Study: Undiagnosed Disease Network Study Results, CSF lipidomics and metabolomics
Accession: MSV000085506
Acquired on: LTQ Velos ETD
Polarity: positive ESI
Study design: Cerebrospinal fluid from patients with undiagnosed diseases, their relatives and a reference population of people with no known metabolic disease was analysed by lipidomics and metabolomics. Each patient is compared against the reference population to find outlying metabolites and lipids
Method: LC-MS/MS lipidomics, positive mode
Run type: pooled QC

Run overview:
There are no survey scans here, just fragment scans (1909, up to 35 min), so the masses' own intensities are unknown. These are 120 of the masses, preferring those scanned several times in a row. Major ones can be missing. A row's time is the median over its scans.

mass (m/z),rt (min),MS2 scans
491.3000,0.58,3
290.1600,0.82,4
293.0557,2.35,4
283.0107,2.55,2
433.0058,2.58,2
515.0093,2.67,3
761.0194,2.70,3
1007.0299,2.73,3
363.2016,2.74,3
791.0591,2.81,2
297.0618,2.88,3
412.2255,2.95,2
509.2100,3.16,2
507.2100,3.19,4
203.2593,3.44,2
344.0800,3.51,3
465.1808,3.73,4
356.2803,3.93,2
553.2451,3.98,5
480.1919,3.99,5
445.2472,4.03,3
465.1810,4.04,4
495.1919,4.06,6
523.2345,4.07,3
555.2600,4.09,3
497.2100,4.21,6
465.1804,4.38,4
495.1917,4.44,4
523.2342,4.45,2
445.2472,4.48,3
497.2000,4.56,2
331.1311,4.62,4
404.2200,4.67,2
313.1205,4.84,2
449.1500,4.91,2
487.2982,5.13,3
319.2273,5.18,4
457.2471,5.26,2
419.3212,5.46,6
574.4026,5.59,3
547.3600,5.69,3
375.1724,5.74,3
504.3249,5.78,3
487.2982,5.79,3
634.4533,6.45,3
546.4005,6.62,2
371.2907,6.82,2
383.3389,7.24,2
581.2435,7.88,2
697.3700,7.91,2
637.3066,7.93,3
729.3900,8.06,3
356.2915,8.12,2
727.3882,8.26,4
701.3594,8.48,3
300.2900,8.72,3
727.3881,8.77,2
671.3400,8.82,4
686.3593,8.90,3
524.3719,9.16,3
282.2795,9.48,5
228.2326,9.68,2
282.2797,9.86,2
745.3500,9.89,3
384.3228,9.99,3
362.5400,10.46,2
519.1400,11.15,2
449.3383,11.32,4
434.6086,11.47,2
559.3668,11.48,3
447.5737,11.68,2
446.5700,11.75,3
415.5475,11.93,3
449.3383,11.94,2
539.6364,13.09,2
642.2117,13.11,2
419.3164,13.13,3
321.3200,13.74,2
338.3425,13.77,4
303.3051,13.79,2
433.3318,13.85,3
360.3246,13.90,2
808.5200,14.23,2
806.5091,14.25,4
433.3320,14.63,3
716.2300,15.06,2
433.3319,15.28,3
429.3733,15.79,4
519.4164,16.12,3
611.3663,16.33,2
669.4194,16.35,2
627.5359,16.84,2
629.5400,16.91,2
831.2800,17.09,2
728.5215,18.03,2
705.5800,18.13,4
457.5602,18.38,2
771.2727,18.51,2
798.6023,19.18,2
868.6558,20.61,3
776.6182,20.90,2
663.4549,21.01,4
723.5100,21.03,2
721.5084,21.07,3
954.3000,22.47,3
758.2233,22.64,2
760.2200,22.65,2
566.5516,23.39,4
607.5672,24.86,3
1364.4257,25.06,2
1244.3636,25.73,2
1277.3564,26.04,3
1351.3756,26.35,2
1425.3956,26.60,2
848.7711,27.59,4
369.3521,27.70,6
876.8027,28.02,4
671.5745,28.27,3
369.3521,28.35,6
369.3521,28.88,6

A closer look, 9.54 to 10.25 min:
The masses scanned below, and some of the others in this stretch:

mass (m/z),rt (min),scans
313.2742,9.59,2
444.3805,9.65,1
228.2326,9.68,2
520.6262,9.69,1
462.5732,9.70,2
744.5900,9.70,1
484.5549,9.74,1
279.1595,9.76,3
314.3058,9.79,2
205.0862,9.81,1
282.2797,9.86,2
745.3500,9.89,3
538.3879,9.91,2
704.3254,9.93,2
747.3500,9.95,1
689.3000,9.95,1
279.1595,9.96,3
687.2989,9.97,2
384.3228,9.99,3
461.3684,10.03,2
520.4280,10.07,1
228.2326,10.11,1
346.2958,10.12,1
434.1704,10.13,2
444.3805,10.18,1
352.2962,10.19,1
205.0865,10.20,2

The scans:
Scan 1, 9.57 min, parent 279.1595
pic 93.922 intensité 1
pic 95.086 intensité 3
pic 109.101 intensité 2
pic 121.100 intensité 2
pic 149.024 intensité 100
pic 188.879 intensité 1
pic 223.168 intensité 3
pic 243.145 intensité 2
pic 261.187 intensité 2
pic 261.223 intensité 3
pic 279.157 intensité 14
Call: [M+H]+ of C16H22O4; a weak lead is Dibutyl phthalate, CCCCOC(=O)c1ccccc1C(=O)OCCCC or something close to it. Class: Benzene and substituted derivatives.
Fragment ions:
  149.024 = C8H5O3+
  279.157 = C16H23O4+ precursor

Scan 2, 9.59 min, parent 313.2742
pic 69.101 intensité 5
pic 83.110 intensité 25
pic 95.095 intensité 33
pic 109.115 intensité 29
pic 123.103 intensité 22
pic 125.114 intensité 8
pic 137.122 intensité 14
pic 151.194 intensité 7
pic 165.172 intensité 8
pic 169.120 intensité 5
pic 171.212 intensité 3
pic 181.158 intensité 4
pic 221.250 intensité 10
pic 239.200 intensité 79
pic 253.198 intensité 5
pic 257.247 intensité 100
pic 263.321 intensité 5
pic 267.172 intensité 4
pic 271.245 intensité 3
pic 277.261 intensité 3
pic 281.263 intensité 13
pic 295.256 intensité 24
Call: Ion formula C19H37O3+; adduct and structure open.

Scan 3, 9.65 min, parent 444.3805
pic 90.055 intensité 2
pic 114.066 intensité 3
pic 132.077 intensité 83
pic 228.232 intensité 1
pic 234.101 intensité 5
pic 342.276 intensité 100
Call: Tentative composition C24H50N3O4+. A better scan would help confirm this.
Fragment ions:
  132.077 = C4H10N3O2+
  342.276 = C18H36N3O3+

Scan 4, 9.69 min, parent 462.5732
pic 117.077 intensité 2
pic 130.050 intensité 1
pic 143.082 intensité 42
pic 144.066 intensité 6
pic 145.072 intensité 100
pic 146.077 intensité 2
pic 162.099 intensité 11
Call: By mass alone: 144.066 C6H10NO3+, 143.082 C6H11N2O2+. No formula scored well. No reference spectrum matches.

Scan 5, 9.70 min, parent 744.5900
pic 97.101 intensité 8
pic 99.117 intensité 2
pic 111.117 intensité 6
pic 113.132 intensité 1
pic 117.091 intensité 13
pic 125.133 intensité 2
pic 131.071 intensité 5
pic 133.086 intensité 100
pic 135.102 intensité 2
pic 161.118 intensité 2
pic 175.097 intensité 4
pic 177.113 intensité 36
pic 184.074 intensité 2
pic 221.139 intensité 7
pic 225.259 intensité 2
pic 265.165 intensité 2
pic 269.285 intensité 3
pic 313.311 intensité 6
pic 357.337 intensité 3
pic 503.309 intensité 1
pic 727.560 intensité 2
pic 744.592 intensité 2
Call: Level 4: C42H82NO7P | [M+H]+.
Fragment ions:
  97.101 = C7H13+
  111.117 = C8H15+
  117.091 = C6H13O2+
  131.071 = C6H11O3+
  313.311 = C20H41O2+
  744.592 = C42H83NO7P+ precursor

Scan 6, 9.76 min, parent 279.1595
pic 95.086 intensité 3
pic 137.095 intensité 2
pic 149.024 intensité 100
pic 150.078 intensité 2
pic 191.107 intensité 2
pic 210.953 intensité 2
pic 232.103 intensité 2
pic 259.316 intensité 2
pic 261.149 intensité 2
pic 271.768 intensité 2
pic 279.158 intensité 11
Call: [M+H]+ of C16H22O4; a weak lead is Dibutyl phthalate, CCCCOC(=O)c1ccccc1C(=O)OCCCC or something close to it. Class: Benzene and substituted derivatives.
Fragment ions:
  149.024 = C8H5O3+
  279.158 = C16H23O4+ precursor

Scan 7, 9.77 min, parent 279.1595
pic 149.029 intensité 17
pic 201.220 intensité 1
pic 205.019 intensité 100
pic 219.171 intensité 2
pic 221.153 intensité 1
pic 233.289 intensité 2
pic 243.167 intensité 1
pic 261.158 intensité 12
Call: Ion formula C16H23O4+; adduct and structure open. A better scan would help confirm this. Much of the strong signal is not assigned to this ion.

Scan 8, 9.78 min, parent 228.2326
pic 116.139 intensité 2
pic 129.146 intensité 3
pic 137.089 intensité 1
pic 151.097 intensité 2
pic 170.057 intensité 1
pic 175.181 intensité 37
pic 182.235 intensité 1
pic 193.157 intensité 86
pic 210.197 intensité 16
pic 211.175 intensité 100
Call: Ion formula C14H30NO+; adduct and structure open. A better scan would help confirm this. Much of the strong signal is not assigned to this ion.

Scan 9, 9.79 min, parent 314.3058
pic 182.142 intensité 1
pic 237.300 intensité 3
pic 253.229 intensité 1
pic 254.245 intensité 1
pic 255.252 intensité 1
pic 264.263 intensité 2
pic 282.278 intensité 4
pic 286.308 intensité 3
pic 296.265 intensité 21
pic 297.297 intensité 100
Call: Tentative composition C19H40NO2+. Much of the strong signal is not assigned to this ion.

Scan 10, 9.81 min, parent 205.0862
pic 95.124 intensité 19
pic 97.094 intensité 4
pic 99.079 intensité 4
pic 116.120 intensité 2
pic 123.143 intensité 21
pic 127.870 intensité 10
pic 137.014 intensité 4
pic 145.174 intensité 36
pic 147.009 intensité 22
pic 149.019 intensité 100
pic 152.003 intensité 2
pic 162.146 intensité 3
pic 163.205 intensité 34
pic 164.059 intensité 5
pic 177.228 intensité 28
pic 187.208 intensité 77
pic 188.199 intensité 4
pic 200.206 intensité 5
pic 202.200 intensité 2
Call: Tentative composition C12H13O3+. A better scan would help confirm this. Much of the strong signal is not assigned to this ion.

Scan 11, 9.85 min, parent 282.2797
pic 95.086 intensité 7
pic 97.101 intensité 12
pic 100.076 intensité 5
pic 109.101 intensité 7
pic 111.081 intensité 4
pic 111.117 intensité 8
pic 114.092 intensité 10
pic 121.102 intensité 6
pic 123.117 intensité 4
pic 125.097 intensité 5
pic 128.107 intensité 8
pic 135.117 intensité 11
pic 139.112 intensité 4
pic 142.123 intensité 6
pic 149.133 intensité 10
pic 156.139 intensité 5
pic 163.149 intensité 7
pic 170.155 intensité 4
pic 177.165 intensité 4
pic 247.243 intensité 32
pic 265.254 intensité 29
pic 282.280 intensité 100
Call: Tentatively the lipid FA 18:1 amide (C18H35NO, [M+H]+).
Fragment ions:
  95.086 = C7H11+
  97.101 = C7H13+
  100.076 = C5H10NO+
  109.101 = C8H13+
  111.081 = C7H11O+
  111.117 = C8H15+
  114.092 = C6H12NO+
  121.102 = C9H13+
  123.117 = C9H15+
  125.097 = C8H13O+
  128.107 = C7H14NO+
  135.117 = C10H15+
  139.112 = C9H15O+
  142.123 = C8H16NO+
  149.133 = C11H17+
  156.139 = C9H18NO+
  170.155 = C10H20NO+
  247.243 = C18H31+ (loss of H2O + NH3)
  265.254 = C18H33O+ (loss of NH3)
  282.280 = C18H36NO+ precursor

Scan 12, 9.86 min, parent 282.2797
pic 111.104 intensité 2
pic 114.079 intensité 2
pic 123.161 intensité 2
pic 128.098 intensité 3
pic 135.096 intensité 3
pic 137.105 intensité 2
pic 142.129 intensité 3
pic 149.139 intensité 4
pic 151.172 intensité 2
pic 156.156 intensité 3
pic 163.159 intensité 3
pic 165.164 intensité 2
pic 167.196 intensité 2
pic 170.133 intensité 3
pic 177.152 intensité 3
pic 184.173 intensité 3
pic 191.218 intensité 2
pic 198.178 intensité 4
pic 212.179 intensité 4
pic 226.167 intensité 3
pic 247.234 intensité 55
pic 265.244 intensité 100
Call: Tentative composition C18H36NO+. A better scan would help confirm this. Much of the strong signal is not assigned to this ion.

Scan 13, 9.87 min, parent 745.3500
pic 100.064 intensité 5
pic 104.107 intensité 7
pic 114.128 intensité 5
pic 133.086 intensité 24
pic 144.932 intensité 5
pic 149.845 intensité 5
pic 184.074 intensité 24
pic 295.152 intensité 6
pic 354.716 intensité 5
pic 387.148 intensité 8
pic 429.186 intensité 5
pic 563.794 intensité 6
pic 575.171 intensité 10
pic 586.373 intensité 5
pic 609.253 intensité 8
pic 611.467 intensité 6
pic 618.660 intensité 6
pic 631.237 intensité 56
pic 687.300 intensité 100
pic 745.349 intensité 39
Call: By mass alone: 133.086 C6H13O3+, 104.107 C5H14NO+. Possible markers: 133.086 (polyethylene glycol unit). Formula candidates: C45H49N2O8+, score 0.22. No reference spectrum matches.

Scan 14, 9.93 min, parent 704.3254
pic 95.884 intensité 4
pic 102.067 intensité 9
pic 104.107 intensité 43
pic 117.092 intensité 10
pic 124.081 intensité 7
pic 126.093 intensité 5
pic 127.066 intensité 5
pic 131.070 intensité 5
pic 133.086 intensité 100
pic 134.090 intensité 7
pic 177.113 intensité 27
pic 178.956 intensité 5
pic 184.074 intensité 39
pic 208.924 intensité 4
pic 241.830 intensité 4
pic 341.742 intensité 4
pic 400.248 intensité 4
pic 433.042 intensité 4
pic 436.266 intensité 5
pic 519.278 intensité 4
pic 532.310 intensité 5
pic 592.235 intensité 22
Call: By mass alone: 133.086 C6H13O3+, 117.092 C6H13O2+, 104.107 C5H14NO+. Possible markers: 133.086 (polyethylene glycol unit), 104.107 (choline). No formula scored well. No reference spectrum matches.

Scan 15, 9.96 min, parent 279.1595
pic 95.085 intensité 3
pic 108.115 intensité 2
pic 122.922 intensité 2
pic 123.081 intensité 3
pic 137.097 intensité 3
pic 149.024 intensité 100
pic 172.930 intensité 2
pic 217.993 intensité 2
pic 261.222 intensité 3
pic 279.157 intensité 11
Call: [M+H]+ of C16H22O4; a weak lead is Dibutyl phthalate, CCCCOC(=O)c1ccccc1C(=O)OCCCC or something close to it. Class: Benzene and substituted derivatives.
Fragment ions:
  149.024 = C8H5O3+
  279.157 = C16H23O4+ precursor

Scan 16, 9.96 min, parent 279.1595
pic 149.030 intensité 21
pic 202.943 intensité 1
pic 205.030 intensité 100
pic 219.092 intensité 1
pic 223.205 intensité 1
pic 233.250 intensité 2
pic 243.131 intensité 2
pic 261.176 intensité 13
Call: Ion formula C16H23O4+; adduct and structure open. A better scan would help confirm this. Much of the strong signal is not assigned to this ion.

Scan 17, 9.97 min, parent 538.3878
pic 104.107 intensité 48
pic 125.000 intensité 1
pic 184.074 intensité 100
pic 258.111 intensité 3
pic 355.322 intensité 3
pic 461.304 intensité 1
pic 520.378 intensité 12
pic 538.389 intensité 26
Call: Fragments are those of a lysophosphatidylcholine. Mass fits LPC 19:0, C27H56NO7P, as [M+H]+.
Fragment ions:
  104.107 = C5H14NO+
  184.074 = C5H15NO4P+
  520.378 = C27H55NO6P+ (loss of H2O)
  538.389 = C27H57NO7P+ precursor

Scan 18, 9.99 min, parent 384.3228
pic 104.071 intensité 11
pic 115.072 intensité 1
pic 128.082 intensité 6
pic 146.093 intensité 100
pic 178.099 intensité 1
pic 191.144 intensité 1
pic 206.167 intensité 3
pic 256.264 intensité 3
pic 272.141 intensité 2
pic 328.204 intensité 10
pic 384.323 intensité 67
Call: C21H42N3O3+; most likely C21H41N3O3 as [M+H]+. No structure assigned. Class: Carboxylic acids and derivatives.
Fragment ions:
  104.071 = C4H10NO2+
  128.082 = C5H10N3O+
  146.093 = C5H12N3O2+
  384.323 = C21H42N3O3+ precursor
Candidates for C21H41N3O3 [M+H]+, with the chance of each:
  CCCCCCCCCCCCCCCC(=O)NC(=N)N(C)CC(=O)OC (in silico): 15%
  other: 85%

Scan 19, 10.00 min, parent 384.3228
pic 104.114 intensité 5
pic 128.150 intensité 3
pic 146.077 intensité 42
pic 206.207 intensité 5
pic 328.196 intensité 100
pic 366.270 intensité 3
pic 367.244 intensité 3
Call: Ion formula C21H42N3O3+; adduct and structure open. A better scan would help confirm this.

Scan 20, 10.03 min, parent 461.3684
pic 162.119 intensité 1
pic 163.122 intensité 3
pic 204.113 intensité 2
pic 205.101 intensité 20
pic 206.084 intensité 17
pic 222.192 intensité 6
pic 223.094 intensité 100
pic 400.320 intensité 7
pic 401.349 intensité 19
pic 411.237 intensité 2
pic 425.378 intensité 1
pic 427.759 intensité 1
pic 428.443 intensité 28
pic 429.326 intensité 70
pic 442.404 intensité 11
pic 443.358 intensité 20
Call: Precursor loses H2O to 443.358, C2H4O2 to 401.349. No formula scored well. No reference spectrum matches.

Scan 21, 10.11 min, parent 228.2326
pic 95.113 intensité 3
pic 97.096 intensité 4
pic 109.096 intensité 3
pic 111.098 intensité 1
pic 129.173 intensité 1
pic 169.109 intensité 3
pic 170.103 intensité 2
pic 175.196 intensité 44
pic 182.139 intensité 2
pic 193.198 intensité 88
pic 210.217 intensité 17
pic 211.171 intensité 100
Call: Tentative composition C14H30NO+.

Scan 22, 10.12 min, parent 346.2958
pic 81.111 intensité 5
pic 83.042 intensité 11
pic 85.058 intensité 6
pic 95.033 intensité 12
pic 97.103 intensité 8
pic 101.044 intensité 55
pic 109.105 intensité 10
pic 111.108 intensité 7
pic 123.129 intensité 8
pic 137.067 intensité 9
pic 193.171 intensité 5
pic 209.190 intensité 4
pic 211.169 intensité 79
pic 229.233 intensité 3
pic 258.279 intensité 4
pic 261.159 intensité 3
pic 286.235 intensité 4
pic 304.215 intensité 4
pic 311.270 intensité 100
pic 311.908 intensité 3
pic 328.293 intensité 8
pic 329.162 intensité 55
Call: Tentative composition C19H40NO4+. A better scan would help confirm this. Much of the strong signal is not assigned to this ion.

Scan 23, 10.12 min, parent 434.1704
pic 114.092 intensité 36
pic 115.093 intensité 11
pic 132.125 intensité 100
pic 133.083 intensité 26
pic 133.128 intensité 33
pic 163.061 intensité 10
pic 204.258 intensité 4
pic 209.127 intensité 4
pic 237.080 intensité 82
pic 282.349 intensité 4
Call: Tentative composition C22H26F2N3O2S+. A better scan would help confirm this.
Fragment ions:
  114.092 = C6H12NO+
  237.080 = C15H11NO2+•

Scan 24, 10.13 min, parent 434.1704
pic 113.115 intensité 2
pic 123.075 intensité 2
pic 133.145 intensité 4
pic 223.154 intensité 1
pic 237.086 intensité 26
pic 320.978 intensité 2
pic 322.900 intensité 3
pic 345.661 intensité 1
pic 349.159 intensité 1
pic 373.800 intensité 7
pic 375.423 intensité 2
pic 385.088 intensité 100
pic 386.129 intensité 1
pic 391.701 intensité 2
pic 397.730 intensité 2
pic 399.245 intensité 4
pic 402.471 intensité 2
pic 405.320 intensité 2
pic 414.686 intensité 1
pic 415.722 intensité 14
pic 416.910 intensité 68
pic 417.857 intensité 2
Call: Tentative composition C22H26F2N3O2S+. A better scan would help confirm this. Much of the strong signal is not assigned to this ion.

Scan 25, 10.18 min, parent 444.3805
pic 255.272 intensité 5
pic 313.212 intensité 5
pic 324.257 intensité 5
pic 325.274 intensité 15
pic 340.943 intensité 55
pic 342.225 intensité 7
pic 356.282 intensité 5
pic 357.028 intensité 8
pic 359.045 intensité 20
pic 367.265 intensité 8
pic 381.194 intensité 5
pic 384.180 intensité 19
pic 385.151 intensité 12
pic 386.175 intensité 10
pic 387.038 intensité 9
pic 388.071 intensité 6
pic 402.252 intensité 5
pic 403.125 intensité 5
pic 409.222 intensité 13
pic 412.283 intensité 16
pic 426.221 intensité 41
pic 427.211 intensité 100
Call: Likely siloxane background ion. A better scan would help confirm this.

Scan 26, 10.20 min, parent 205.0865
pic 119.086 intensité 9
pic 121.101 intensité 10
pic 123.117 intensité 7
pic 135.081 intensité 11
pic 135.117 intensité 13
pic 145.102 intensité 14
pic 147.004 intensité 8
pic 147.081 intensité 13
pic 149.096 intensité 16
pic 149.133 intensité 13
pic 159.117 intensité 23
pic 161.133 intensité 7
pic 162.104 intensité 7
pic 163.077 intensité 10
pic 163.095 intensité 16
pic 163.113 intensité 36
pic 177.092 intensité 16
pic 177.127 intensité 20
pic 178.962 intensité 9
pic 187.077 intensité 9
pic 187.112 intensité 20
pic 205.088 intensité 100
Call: Tentative composition C12H13O3+. A better scan would help confirm this.

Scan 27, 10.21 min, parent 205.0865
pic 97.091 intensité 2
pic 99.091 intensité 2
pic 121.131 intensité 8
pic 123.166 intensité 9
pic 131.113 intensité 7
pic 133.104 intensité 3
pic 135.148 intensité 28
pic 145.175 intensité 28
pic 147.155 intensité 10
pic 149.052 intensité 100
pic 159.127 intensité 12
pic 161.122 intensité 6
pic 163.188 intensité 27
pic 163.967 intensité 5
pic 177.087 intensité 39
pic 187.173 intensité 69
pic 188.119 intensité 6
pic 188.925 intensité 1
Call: Tentative composition C12H13O3+. A better scan would help confirm this. Much of the strong signal is not assigned to this ion.

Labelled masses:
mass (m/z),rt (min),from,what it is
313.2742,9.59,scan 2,probably C19H37O3+
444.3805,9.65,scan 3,tentatively C24H50N3O4+
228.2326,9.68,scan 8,probably C14H30NO+ (the spectrum may be mixed)
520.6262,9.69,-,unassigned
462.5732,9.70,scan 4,unassigned
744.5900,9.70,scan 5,probably C42H82NO7P [M+H]+
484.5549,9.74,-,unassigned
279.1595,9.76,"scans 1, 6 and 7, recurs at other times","tentatively Dibutyl phthalate or an isomer, C16H22O4 [M+H]+, usually a lab contaminant (perhaps background, or a peak's tail)"
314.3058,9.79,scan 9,tentatively C19H40NO2+ (the spectrum may be mixed)
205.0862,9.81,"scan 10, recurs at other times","tentatively C12H13O3+ (the spectrum may be mixed) (perhaps background, or a peak's tail)"
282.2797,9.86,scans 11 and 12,"tentatively FA 18:1 amide, C18H35NO [M+H]+, usually a lab contaminant"
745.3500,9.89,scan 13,unassigned
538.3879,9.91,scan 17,"LPC 19:0, C27H56NO7P [M+H]+"
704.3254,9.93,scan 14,unassigned
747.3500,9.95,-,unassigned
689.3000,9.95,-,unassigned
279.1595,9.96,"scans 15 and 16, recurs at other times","tentatively Dibutyl phthalate or an isomer, C16H22O4 [M+H]+, usually a lab contaminant (perhaps background, or a peak's tail)"
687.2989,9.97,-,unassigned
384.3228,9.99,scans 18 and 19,probably C21H41N3O3 [M+H]+
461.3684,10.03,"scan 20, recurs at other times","unassigned (perhaps background, or a peak's tail)"
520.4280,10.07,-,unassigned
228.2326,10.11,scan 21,tentatively C14H30NO+
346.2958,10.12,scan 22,tentatively C19H40NO4+ (the spectrum may be mixed)
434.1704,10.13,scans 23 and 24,tentatively C22H26F2N3O2S+
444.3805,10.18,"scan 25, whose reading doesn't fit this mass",unassigned
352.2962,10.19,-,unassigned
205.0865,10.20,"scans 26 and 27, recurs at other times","tentatively C12H13O3+ (perhaps background, or a peak's tail)"